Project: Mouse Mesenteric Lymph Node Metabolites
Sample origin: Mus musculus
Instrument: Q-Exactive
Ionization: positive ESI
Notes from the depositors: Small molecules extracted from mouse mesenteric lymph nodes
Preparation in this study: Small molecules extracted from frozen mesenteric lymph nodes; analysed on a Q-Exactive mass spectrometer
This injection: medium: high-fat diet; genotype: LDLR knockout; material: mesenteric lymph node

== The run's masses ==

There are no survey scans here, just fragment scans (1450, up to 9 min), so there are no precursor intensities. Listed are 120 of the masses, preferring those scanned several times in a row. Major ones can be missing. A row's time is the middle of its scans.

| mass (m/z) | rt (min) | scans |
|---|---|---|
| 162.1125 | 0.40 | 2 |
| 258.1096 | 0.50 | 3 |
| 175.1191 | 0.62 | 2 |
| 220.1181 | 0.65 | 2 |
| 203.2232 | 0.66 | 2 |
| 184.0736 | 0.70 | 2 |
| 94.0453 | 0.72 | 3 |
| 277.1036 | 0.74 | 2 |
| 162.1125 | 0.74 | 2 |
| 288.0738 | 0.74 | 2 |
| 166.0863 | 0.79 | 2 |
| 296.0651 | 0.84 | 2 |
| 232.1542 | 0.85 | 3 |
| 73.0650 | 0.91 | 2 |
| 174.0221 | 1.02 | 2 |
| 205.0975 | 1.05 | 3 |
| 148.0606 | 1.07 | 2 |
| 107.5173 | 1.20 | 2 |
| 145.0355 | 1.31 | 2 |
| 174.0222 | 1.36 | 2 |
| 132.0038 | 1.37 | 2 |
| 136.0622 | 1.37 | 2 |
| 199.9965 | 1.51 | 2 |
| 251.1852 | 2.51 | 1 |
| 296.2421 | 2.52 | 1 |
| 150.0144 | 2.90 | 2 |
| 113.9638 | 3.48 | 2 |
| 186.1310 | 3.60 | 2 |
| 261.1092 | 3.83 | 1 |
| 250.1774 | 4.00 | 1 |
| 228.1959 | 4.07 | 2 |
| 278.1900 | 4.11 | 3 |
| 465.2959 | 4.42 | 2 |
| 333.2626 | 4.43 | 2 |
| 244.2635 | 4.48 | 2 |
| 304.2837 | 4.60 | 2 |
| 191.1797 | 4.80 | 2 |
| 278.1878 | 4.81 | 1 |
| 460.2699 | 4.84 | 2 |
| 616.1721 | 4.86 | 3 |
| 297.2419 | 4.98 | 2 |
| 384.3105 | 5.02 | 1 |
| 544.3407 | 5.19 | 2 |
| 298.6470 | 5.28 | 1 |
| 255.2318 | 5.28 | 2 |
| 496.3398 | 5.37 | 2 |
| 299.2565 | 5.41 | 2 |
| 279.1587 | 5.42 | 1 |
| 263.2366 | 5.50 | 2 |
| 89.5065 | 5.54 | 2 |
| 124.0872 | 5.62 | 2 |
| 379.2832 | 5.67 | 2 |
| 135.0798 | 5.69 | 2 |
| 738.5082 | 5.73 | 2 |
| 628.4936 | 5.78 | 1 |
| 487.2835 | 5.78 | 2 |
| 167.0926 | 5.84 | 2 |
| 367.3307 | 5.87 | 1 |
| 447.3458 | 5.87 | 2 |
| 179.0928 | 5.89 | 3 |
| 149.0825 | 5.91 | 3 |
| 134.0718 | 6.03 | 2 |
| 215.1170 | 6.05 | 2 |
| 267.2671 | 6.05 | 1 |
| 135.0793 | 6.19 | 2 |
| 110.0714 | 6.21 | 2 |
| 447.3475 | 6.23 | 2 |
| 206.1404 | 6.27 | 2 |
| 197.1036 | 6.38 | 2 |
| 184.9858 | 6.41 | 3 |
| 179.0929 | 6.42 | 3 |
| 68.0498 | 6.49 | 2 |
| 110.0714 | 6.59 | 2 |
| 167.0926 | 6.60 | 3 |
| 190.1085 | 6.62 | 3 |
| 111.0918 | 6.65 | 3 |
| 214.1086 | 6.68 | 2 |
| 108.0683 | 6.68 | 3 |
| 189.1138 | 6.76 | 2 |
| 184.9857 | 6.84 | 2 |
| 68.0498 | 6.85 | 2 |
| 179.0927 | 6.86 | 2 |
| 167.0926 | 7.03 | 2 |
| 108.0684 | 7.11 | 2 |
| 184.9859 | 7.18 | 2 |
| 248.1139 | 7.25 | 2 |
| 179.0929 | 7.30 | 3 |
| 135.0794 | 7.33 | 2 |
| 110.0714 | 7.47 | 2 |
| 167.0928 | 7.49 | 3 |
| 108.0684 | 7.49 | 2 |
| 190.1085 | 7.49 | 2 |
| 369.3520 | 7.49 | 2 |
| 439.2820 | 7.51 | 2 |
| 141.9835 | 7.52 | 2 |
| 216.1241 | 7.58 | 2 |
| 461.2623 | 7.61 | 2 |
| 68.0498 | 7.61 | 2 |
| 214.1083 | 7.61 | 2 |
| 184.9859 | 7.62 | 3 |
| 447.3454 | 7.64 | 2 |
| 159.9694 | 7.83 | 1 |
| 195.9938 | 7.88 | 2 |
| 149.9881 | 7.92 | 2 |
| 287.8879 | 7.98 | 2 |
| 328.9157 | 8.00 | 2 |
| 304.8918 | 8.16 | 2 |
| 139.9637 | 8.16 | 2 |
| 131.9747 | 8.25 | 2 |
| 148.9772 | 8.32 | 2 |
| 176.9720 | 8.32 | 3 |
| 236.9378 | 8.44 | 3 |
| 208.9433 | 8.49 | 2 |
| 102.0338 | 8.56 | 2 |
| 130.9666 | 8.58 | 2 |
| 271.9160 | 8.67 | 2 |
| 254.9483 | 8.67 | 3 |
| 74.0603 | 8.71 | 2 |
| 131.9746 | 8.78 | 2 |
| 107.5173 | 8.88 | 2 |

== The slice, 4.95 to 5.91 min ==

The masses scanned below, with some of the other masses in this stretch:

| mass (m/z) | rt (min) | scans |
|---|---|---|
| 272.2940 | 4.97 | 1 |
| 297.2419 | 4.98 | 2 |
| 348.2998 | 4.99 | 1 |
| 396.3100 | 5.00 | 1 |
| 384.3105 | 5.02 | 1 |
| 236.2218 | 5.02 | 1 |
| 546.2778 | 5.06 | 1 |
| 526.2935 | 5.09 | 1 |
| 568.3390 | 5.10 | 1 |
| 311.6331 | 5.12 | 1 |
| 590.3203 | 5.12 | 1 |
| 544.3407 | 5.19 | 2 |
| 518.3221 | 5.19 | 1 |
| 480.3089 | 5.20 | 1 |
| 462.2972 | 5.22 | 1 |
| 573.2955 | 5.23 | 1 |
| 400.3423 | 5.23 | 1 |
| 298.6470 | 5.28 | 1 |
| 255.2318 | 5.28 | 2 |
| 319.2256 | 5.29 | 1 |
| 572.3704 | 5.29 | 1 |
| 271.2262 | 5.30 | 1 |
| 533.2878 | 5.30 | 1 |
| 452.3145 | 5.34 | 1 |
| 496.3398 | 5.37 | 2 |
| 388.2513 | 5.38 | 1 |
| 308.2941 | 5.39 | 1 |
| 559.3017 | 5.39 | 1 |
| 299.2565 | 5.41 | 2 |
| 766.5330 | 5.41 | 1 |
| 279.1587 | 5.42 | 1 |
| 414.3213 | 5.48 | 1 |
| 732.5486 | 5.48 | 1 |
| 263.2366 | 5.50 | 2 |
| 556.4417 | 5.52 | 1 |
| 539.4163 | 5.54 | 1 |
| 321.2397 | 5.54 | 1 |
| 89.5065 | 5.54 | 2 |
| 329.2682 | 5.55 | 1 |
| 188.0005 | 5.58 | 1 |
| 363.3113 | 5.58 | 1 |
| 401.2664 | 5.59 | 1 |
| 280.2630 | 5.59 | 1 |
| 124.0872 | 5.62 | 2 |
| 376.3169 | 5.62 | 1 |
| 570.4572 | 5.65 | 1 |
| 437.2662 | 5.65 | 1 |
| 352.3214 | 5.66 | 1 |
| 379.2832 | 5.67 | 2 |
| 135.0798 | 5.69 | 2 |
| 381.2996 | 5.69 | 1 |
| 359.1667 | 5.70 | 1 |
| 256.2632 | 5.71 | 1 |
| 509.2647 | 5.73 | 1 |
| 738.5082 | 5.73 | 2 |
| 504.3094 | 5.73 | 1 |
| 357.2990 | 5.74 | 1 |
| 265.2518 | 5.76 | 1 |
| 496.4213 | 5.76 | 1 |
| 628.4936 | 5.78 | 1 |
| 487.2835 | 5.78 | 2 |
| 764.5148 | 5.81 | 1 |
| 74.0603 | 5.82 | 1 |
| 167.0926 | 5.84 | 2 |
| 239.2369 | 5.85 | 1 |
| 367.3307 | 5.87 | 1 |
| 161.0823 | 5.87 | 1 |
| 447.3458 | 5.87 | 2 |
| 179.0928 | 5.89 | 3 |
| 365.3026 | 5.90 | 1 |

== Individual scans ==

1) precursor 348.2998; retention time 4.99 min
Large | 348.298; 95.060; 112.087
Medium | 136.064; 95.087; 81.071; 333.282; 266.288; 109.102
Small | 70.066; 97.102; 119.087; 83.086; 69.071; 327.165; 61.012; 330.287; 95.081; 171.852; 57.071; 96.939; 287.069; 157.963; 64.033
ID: Ranked ion formulas (unconfirmed): C21H38N3O+ 0.80. The first would be C21H37N3O as [M+H]+. Assuming C21H38N3O+: assigned ions: 112.087 C5H10N3+, 109.102 C8H13+, 97.102 C7H13+, 95.087 C7H11+, 95.060 C5H7N2+, 83.086 C6H11+, 81.071 C6H9+, 70.066 C4H8N+, 69.071 C5H9+, 57.071 C4H9+. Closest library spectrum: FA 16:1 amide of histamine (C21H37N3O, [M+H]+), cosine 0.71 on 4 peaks; too weak to name it.

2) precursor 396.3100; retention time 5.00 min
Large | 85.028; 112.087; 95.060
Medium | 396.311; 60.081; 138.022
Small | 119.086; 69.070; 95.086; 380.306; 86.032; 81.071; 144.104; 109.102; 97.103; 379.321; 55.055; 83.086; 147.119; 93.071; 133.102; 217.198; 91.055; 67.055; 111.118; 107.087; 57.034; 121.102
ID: Composition C23H42NO4+; not identified further. This scan alone may not settle the call.

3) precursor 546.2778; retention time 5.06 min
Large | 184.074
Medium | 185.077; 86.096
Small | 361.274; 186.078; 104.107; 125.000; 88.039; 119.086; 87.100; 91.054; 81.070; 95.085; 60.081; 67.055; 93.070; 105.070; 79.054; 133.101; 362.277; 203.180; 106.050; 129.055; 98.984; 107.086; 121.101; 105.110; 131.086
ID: A weak lead: LPS 20:4, C26H44NO9P, [M+H]+. (p = 0.53).
Annotated peaks: 86.096 C5H12N+; 88.039 C3H6NO2+; 104.107 C5H14NO+; 125.000 C2H6O4P+; 184.074 C5H15NO4P+; 361.274 C23H37O3+ (loss of C3H8NO6P)

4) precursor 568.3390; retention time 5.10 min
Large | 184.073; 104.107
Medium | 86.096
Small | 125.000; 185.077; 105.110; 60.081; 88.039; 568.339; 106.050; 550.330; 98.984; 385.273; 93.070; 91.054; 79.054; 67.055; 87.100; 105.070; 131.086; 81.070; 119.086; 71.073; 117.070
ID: Fragments are those of a lysophosphatidylcholine. Mass fits LPC 22:6, C30H50NO7P, as [M+H]+.
Annotated peaks: 60.081 C3H10N+; 86.096 C5H12N+; 88.039 C3H6NO2+; 104.107 C5H14NO+; 125.000 C2H6O4P+; 184.073 C5H15NO4P+; 568.339 precursor

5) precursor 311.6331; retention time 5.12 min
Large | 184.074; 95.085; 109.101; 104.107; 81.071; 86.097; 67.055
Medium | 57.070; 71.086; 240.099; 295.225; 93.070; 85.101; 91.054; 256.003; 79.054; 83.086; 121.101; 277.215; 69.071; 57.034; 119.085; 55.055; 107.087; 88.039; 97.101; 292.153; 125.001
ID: Low-mass fragments fit 109.101 C8H13+, 107.087 C8H11+, 104.107 C5H14NO+, 97.101 C7H13+, 95.085 C7H11+, 93.070 C7H9+, 91.054 C7H7+, 88.039 C3H6NO2+, 86.097 C5H12N+, 85.101 C6H13+, 83.086 C6H11+, 81.071 C6H9+, 79.054 C6H7+, 71.086 C5H11+, 69.071 C5H9+, 67.055 C5H7+, 57.070 C4H9+, 57.034 C3H5O+, 55.055 C4H7+.

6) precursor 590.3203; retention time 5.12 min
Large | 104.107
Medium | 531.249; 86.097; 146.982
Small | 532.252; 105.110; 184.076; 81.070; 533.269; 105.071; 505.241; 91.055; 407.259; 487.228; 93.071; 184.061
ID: Elutes with scan 4, and together they fit one molecule, C30H50NO7P, as [M+H]+ there and [M+Na]+ here. A weak lead: LPC 22:6, C30H50NO7P, [M+Na]+. (p = 0.69).
Annotated peaks: 86.097 C5H12N+; 104.107 C5H14NO+; 146.982 C2H5NaO4P+; 184.076 C12H10NO+; 531.249 C27H41NaO7P+ (loss of C3H9N)

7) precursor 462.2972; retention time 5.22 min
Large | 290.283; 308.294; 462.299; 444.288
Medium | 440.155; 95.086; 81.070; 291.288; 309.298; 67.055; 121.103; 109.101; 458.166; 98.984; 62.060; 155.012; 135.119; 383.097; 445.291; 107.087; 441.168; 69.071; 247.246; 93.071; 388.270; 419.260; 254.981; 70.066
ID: Probably LPE O-18:3, C23H44NO6P, as [M+H]+. (p = 0.81).
Annotated peaks: 62.060 C2H8NO+; 67.055 C5H7+; 69.071 C5H9+; 70.066 C4H8N+; 81.070 C6H9+; 93.071 C7H9+; 95.086 C7H11+; 98.984 H4O4P+; 107.087 C8H11+; 109.101 C8H13+; 290.283 C20H36N+ (loss of C3H9O6P); 308.294 C20H38NO+ (loss of C3H7O5P); 444.288 C23H43NO5P+ (loss of H2O); 462.299 precursor

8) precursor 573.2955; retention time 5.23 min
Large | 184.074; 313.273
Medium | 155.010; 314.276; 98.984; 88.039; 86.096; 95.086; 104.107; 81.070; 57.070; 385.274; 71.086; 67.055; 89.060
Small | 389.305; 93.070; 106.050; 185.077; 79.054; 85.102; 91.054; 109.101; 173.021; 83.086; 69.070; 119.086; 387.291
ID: Low-mass fragments fit 119.086 C9H11+, 109.101 C8H13+, 106.050 C3H8NO3+, 104.107 C5H14NO+, 95.086 C7H11+, 93.070 C7H9+, 91.054 C7H7+, 89.060 C4H9O2+, 88.039 C3H6NO2+, 86.096 C5H12N+, 85.102 C6H13+, 83.086 C6H11+, 81.070 C6H9+, 79.054 C6H7+, 71.086 C5H11+, 69.070 C5H9+, 67.055 C5H7+, 57.070 C4H9+.

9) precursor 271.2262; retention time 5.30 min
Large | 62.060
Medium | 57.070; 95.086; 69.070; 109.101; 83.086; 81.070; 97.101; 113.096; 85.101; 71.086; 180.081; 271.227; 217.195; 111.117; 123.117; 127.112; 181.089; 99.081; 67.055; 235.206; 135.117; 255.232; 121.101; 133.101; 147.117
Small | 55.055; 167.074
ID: C16H31O3+; most likely C16H30O3 as [M+H]+. No structure assigned. (p = 0.92).
Annotated peaks: 55.055 C4H7+; 57.070 C4H9+; 67.055 C5H7+; 69.070 C5H9+; 71.086 C5H11+; 81.070 C6H9+ (loss of C10H22O3); 83.086 C6H11+ (loss of C10H20O3); 85.101 C6H13+ (loss of C10H18O3); 95.086 C7H11+ (loss of C9H20O3); 97.101 C7H13+ (loss of C9H18O3); 99.081 C6H11O+ (loss of C10H20O2); 109.101 C8H13+ (loss of C8H18O3); 111.117 C8H15+ (loss of C8H16O3); 113.096 C7H13O+ (loss of C9H18O2); 121.101 C9H13+; 123.117 C9H15+ (loss of C7H16O3); 127.112 C8H15O+ (loss of C8H16O2); 133.101 C10H13+; 135.117 C10H15+; 147.117 C11H15+; 217.195 C16H25+ (loss of 3 H2O); 235.206 C16H27O+ (loss of 2 H2O); 271.227 precursor

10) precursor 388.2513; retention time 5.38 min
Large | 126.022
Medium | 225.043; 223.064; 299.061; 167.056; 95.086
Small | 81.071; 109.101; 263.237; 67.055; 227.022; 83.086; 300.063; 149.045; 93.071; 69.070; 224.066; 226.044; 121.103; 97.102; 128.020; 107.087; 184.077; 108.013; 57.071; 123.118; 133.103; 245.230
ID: Probably FA 18:2 amide of taurine, C20H37NO4S, as [M+H]+. (p = 0.86).
Annotated peaks: 67.055 C5H7+; 69.070 C5H9+; 81.071 C6H9+; 83.086 C6H11+; 93.071 C7H9+; 95.086 C7H11+; 109.101 C8H13+; 126.022 C2H8NO3S+; 263.237 C18H31O+ (loss of C2H7NO3S)

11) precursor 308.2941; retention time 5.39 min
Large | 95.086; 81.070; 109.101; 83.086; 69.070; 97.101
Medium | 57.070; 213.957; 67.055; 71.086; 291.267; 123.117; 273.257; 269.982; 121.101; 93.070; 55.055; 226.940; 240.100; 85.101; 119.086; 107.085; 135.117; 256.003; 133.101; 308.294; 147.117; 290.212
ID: A weak lead: FA 20:2 amide, C20H37NO, [M+H]+. (p = 0.58).
Annotated peaks: 55.055 C4H7+; 57.070 C4H9+; 67.055 C5H7+; 69.070 C5H9+; 71.086 C5H11+; 81.070 C6H9+; 83.086 C6H11+; 85.101 C6H13+; 93.070 C7H9+; 95.086 C7H11+; 97.101 C7H13+; 107.085 C8H11+; 109.101 C8H13+ (loss of C12H25NO); 119.086 C9H11+; 121.101 C9H13+ (loss of C11H25NO); 123.117 C9H15+ (loss of C11H23NO); 133.101 C10H13+; 135.117 C10H15+ (loss of C10H23NO); 147.117 C11H15+; 273.257 C20H33+ (loss of H2O + NH3); 291.267 C20H35O+ (loss of NH3); 308.294 precursor

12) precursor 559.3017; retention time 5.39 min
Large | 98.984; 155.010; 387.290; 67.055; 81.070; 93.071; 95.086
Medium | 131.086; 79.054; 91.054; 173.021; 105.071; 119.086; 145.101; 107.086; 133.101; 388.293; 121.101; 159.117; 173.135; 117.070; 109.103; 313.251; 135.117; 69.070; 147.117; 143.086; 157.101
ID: A weak lead: LPG 22:5, C28H47O9P, [M+H]+. (p = 0.68).
Annotated peaks: 67.055 C5H7+; 69.070 C5H9+; 79.054 C6H7+; 81.070 C6H9+; 91.054 C7H7+; 93.071 C7H9+; 95.086 C7H11+; 98.984 H4O4P+; 107.086 C8H11+; 117.070 C9H9+; 119.086 C9H11+; 121.101 C9H13+; 131.086 C10H11+; 133.101 C10H13+; 135.117 C10H15+; 143.086 C11H11+; 145.101 C11H13+; 147.117 C11H15+; 155.010 C3H8O5P+; 157.101 C12H13+; 159.117 C12H15+; 173.021 C3H10O6P+; 313.251 C22H33O+; 387.290 C25H39O3+ (loss of C3H9O6P)

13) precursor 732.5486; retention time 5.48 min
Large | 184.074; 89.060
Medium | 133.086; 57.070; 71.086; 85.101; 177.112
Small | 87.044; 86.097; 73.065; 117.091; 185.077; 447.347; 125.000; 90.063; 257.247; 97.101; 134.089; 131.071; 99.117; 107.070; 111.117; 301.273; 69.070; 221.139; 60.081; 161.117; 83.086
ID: Low-mass fragments fit 89.060 C4H9O2+, 87.044 C4H7O2+, 86.097 C5H12N+, 85.101 C6H13+, 71.086 C5H11+, 57.070 C4H9+. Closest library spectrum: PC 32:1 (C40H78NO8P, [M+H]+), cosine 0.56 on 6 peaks; too weak to name it.

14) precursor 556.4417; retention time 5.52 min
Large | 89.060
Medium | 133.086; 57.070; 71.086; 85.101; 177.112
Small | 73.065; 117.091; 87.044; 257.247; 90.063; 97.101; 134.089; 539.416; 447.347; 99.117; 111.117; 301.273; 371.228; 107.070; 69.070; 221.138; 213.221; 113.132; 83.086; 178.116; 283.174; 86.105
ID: Likely Octaethylene glycol monododecyl ether, CCCCCCCCCCCCOCCOCCOCCOCCOCCOCCOCCOCCO or a close isomer (C28H58O9, [M+NH4]+). (p = 0.74). Likely class: Organooxygen compounds.
Annotated peaks: 57.070 C4H9+; 71.086 C5H11+; 73.065 C4H9O+; 85.101 C6H13+; 87.044 C4H7O2+; 89.060 C4H9O2+; 117.091 C6H13O2+; 133.086 C6H13O3+; 177.112 C8H17O4+; 257.247 C16H33O2+

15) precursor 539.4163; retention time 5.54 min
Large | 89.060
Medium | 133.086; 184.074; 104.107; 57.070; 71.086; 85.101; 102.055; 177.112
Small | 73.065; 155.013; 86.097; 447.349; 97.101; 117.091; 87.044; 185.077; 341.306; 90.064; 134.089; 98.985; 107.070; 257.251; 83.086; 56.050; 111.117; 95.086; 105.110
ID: Appears at about the same time as scan 14, and together they fit one molecule, C28H58O9, as [M+NH4]+ there and [M+H]+ here. Without that clue: Low-mass fragments fit 104.107 C5H14NO+, 102.055 C4H8NO2+, 89.060 C4H9O2+, 86.097 C5H12N+, 85.101 C6H13+, 71.086 C5H11+, 57.070 C4H9+.

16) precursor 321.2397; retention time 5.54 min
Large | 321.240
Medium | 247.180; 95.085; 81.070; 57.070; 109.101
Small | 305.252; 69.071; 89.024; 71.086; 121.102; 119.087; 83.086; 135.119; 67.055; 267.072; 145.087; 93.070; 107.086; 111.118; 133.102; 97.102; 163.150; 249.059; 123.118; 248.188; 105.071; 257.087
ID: C18H34NaO3+; most likely C18H34O3 as [M+Na]+. No structure assigned. (p = 0.78). Likely class: Fatty Acyls. Another ion of the same compound would help confirm this.
Annotated peaks: 57.070 C4H9+; 67.055 C5H7+; 69.071 C5H9+; 71.086 C5H11+; 81.070 C6H9+; 83.086 C6H11+; 89.024 C3H5O3+; 93.070 C7H9+; 95.085 C7H11+; 97.102 C7H13+; 105.071 C8H9+; 107.086 C8H11+; 109.101 C8H13+; 111.118 C8H15+; 119.087 C9H11+; 121.102 C9H13+; 123.118 C9H15+ (loss of C9H19NaO3); 133.102 C10H13+; 321.240 precursor

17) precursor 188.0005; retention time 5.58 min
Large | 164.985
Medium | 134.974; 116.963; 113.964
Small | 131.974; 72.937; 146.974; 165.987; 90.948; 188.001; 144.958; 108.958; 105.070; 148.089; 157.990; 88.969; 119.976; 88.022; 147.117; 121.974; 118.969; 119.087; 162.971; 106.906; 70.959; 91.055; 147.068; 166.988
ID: Likely inorganic or metal-containing ion. (p = 0.80)

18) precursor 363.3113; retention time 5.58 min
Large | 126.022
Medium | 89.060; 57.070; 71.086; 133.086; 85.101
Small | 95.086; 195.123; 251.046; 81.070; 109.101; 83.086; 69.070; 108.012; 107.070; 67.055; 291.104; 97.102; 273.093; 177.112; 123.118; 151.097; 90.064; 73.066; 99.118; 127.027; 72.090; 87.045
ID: Tentatively 3,6,9,12-Tetraoxatetracosan-1-ol, CCCCCCCCCCCCOCCOCCOCCOCCO or a related isomer (C20H42O5, [M+H]+). (p = 0.59). Likely class: Organooxygen compounds.
Annotated peaks: 57.070 C4H9+; 69.070 C5H9+; 71.086 C5H11+; 81.070 C6H9+; 83.086 C6H11+; 85.101 C6H13+; 95.086 C7H11+; 109.101 C8H13+; 195.123 C8H19O5+ (loss of C12H24)

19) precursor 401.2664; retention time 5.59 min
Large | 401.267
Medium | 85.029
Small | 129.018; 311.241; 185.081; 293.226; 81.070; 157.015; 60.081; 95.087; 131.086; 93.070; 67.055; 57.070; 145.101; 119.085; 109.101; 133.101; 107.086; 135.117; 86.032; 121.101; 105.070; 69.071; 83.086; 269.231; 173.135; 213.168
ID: Comes out with scan 18, and together they fit one molecule, C20H42O5, as [M+H]+ there and [M+K]+ here. From this scan alone: Ion formula probably C23H38NaO4+. (p = 0.68).
Annotated peaks: 57.070 C4H9+; 67.055 C5H7+; 69.071 C5H9+; 81.070 C6H9+; 83.086 C6H11+; 85.029 C4H5O2+; 93.070 C7H9+; 95.087 C7H11+; 105.070 C8H9+; 107.086 C8H11+; 109.101 C8H13+; 119.085 C9H11+; 121.101 C9H13+; 129.018 C5H5O4+; 131.086 C10H11+; 133.101 C10H13+; 135.117 C10H15+; 145.101 C11H13+; 185.081 C9H13O4+; 401.267 precursor

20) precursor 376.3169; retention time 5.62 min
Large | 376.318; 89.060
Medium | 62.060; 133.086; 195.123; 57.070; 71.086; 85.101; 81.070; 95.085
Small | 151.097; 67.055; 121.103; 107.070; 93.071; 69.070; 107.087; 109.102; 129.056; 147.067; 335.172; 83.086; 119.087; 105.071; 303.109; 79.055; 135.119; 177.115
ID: Low-mass fragments fit 109.102 C8H13+, 107.087 C8H11+, 107.070 C4H11O3+, 95.085 C7H11+, 93.071 C7H9+, 89.060 C4H9O2+, 85.101 C6H13+, 83.086 C6H11+, 81.070 C6H9+, 79.055 C6H7+, 71.086 C5H11+, 69.070 C5H9+, 67.055 C5H7+, 62.060 C2H8NO+, 57.070 C4H9+. Ranked ion formulas (unconfirmed): C19H42N3O4+ 0.08.

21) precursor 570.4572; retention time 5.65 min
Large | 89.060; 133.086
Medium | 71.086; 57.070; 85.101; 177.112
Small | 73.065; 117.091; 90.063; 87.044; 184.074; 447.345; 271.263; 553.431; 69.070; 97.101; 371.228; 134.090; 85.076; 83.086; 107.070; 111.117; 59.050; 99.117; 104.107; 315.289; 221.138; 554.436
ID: Tentatively CCCCCCCCCCCCCOCCOCCOCCOCCOCCOCCOCCOCCO or a related isomer (C29H60O9, [M+NH4]+). (p = 0.52). Likely class: Organooxygen compounds.
Annotated peaks: 57.070 C4H9+; 71.086 C5H11+; 73.065 C4H9O+; 85.101 C6H13+; 87.044 C4H7O2+; 89.060 C4H9O2+; 117.091 C6H13O2+; 133.086 C6H13O3+; 177.112 C8H17O4+; 271.263 C17H35O2+
Structure candidates for C29H60O9 [M+NH4]+, most likely first: CCCCCCCCCCCCCOCCOCCOCCOCCOCCOCCOCCOCCO 0.41; CC(C)CCCCCCCCCCOCCOCCOCCOCCOCCOCCOCCOCCO 0.10; none of these 0.49

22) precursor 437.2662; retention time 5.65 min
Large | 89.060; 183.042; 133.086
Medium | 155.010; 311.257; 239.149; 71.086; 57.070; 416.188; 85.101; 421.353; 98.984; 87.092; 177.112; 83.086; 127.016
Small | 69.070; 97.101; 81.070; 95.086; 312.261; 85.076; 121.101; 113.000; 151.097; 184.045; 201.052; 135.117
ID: Low-mass fragments fit 121.101 C9H13+, 97.101 C7H13+, 95.086 C7H11+, 89.060 C4H9O2+, 87.092 C4H11N2+, 85.101 C6H13+, 85.076 C4H9N2+, 83.086 C6H11+, 81.070 C6H9+, 71.086 C5H11+, 69.070 C5H9+, 57.070 C4H9+. Ranked ion formulas (unconfirmed): C21H42O7P+ 0.35.

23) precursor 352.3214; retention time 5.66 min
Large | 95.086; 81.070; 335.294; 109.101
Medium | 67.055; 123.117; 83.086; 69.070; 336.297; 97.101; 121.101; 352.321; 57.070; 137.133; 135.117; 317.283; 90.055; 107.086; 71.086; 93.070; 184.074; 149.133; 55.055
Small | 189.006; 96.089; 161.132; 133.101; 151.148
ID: A weak lead: FA 22:3, C22H38O2, [M+NH4]+. (p = 0.53).
Annotated peaks: 55.055 C4H7+; 57.070 C4H9+; 67.055 C5H7+; 69.070 C5H9+; 71.086 C5H11+; 81.070 C6H9+; 83.086 C6H11+; 93.070 C7H9+; 95.086 C7H11+; 97.101 C7H13+; 107.086 C8H11+; 109.101 C8H13+; 121.101 C9H13+; 123.117 C9H15+; 133.101 C10H13+; 135.117 C10H15+; 137.133 C10H17+; 149.133 C11H17+; 151.148 C11H19+; 161.132 C12H17+; 317.283 C22H37O+ (loss of H2O + NH3); 335.294 C22H39O2+ (loss of NH3); 352.321 precursor

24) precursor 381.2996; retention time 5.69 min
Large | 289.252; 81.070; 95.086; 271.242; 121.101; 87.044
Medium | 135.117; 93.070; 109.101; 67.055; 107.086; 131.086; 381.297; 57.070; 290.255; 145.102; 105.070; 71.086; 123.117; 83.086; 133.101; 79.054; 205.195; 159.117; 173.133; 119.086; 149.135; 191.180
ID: C23H41O4+; most likely C23H40O4 as [M+H]+. No structure assigned. (p = 0.95).
Annotated peaks: 57.070 C4H9+; 67.055 C5H7+; 71.086 C5H11+; 79.054 C6H7+; 81.070 C6H9+; 83.086 C6H11+; 87.044 C4H7O2+; 93.070 C7H9+; 95.086 C7H11+; 105.070 C8H9+; 107.086 C8H11+; 109.101 C8H13+; 119.086 C9H11+; 121.101 C9H13+; 123.117 C9H15+; 131.086 C10H11+; 133.101 C10H13+; 135.117 C10H15+; 145.102 C11H13+; 159.117 C12H15+; 173.133 C13H17+; 191.180 C14H23+ (loss of C9H18O4); 205.195 C15H25+ (loss of C8H16O4); 271.242 C20H31+; 289.252 C20H33O+ (loss of C3H8O3); 381.297 precursor

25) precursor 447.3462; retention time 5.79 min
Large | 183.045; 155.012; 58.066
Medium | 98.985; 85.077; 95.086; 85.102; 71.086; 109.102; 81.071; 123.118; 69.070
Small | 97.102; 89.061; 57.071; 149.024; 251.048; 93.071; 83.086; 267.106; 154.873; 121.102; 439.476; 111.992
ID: Ion formula probably C28H47O4+. This scan alone may not settle the call.

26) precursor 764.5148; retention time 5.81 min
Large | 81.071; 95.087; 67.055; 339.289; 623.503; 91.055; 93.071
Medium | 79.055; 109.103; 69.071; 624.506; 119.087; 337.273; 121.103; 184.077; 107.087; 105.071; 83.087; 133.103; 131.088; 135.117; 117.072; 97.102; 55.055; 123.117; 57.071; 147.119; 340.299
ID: Ion formula probably C41H76NNaO8P+. Another ion of the same compound would help confirm this. (p = 0.89).
Annotated peaks: 55.055 C4H7+; 57.071 C4H9+; 67.055 C5H7+; 69.071 C5H9+; 79.055 C6H7+; 81.071 C6H9+; 83.087 C6H11+; 91.055 C7H7+; 93.071 C7H9+; 95.087 C7H11+; 123.117 C9H15+; 135.117 C10H15+; 184.077 C12H10NO+; 624.506 C35H72NNaO4P+ (loss of C6H4O4)

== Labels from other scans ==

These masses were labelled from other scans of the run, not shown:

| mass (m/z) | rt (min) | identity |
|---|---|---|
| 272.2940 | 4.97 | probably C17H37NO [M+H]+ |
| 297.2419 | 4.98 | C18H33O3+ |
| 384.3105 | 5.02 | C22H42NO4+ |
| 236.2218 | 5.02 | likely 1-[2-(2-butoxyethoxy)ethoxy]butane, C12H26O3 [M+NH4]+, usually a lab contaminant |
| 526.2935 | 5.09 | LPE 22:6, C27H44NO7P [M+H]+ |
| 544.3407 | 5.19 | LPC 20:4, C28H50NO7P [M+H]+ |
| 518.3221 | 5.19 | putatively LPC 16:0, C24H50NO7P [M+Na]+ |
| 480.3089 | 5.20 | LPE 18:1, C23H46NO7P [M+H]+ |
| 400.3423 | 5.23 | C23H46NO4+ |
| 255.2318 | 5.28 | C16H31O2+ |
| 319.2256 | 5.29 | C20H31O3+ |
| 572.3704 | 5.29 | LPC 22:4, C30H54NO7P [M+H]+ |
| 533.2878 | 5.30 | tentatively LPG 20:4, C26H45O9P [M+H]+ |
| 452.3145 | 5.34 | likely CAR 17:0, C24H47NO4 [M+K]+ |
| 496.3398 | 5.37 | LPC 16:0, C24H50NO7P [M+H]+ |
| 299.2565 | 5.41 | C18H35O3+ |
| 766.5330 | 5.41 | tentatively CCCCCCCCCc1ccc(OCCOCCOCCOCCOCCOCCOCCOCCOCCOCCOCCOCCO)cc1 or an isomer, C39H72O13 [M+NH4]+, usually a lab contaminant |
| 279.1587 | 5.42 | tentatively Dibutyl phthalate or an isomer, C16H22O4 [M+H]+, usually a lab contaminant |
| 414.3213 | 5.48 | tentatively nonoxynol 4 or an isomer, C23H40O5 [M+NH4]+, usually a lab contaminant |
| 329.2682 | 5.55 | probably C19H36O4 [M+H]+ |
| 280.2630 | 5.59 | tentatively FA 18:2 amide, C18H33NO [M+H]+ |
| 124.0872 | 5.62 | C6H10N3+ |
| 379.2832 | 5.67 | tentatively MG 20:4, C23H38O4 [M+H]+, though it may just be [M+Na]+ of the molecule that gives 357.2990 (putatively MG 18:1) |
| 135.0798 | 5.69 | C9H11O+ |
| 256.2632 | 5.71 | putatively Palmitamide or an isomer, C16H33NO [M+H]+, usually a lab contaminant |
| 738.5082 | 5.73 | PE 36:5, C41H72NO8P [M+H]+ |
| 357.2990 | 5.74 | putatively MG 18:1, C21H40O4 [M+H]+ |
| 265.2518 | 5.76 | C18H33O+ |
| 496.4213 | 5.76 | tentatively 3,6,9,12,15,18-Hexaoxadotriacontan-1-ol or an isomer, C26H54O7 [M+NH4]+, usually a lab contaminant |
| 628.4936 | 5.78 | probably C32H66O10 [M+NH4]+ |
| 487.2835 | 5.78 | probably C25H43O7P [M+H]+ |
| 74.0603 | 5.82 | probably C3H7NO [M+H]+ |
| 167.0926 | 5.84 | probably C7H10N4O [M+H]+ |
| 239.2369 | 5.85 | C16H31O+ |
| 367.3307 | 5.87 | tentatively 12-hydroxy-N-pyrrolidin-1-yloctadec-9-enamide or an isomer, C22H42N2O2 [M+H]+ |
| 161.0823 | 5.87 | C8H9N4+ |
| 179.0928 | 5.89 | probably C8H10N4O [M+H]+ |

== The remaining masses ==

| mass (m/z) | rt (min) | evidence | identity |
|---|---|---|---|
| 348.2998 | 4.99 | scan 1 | no label |
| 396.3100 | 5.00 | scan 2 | probably C23H42NO4+ |
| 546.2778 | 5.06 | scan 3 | tentatively LPS 20:4, C26H44NO9P [M+H]+ |
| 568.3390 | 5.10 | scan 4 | LPC 22:6, C30H50NO7P [M+H]+ |
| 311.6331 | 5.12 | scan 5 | no label |
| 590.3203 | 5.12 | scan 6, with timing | probably [M+Na]+ of the molecule that gives 568.3390 (LPC 22:6) |
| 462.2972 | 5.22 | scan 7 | likely LPE O-18:3, C23H44NO6P [M+H]+ |
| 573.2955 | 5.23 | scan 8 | no label |
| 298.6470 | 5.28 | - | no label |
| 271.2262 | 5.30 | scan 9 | probably C16H30O3 [M+H]+ |
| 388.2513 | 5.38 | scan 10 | likely FA 18:2 amide of taurine, C20H37NO4S [M+H]+ |
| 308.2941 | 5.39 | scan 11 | tentatively FA 20:2 amide, C20H37NO [M+H]+ |
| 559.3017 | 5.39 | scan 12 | tentatively LPG 22:5, C28H47O9P [M+H]+ |
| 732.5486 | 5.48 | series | likely an ethoxylated polymer, in a series 44.026 Da apart in neutral mass |
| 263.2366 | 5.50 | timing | probably [M+H-2H2O]+ of the molecule that gives 321.2397 (C18H34O3) |
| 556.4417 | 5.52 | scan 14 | likely Octaethylene glycol monododecyl ether or an isomer, C28H58O9 [M+NH4]+, usually a lab contaminant |
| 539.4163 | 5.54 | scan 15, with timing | probably [M+H]+ of the molecule that gives 556.4417 (likely Octaethylene glycol monododecyl ether or an isomer), usually a lab contaminant |
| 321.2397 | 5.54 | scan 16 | probably C18H34O3 [M+Na]+ |
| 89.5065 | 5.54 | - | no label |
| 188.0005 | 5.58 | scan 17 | probably an inorganic or metal-containing ion |
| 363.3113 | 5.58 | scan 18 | tentatively 3,6,9,12-Tetraoxatetracosan-1-ol or an isomer, C20H42O5 [M+H]+, usually a lab contaminant |
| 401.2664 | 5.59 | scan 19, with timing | tentatively C23H38NaO4+, though it may just be [M+K]+ of the molecule that gives 363.3113 (tentatively 3,6,9,12-Tetraoxatetracosan-1-ol or an isomer), usually a lab contaminant |
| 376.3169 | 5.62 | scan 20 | no label |
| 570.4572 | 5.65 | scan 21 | tentatively CCCCCCCCCCCCCOCCOCCOCCOCCOCCOCCOCCOCCO or an isomer, C29H60O9 [M+NH4]+, usually a lab contaminant |
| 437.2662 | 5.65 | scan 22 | no label |
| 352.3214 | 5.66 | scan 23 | tentatively FA 22:3, C22H38O2 [M+NH4]+ |
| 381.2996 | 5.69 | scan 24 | probably C23H40O4 [M+H]+ |
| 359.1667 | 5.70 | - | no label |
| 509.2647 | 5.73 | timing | probably [M+Na]+ of the molecule that gives 487.2835 (C25H43O7P) |
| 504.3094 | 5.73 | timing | probably [M+NH4]+ of the molecule that gives 487.2835 (C25H43O7P) |
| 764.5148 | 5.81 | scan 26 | tentatively C41H76NNaO8P+ |
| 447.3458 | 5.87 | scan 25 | tentatively C28H47O4+ |
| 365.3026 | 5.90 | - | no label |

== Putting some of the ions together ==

- At 5.10 min, 2 masses probably come from one molecule, LPC 22:6 (C30H50NO7P): 568.3390 [M+H]+ and 590.3203 [M+Na]+.
- At 5.52 min, 2 masses probably come from one molecule, likely Octaethylene glycol monododecyl ether or an isomer (C28H58O9), usually a lab contaminant: 556.4417 [M+NH4]+ and 539.4163 [M+H]+.
- At 5.54 min, 2 masses probably come from one molecule, C18H34O3: 321.2397 [M+Na]+ and 263.2366 [M+H-2H2O]+.
- At 5.78 min, 3 masses probably come from one molecule, C25H43O7P: 487.2835 [M+H]+, 509.2647 [M+Na]+ and 504.3094 [M+NH4]+.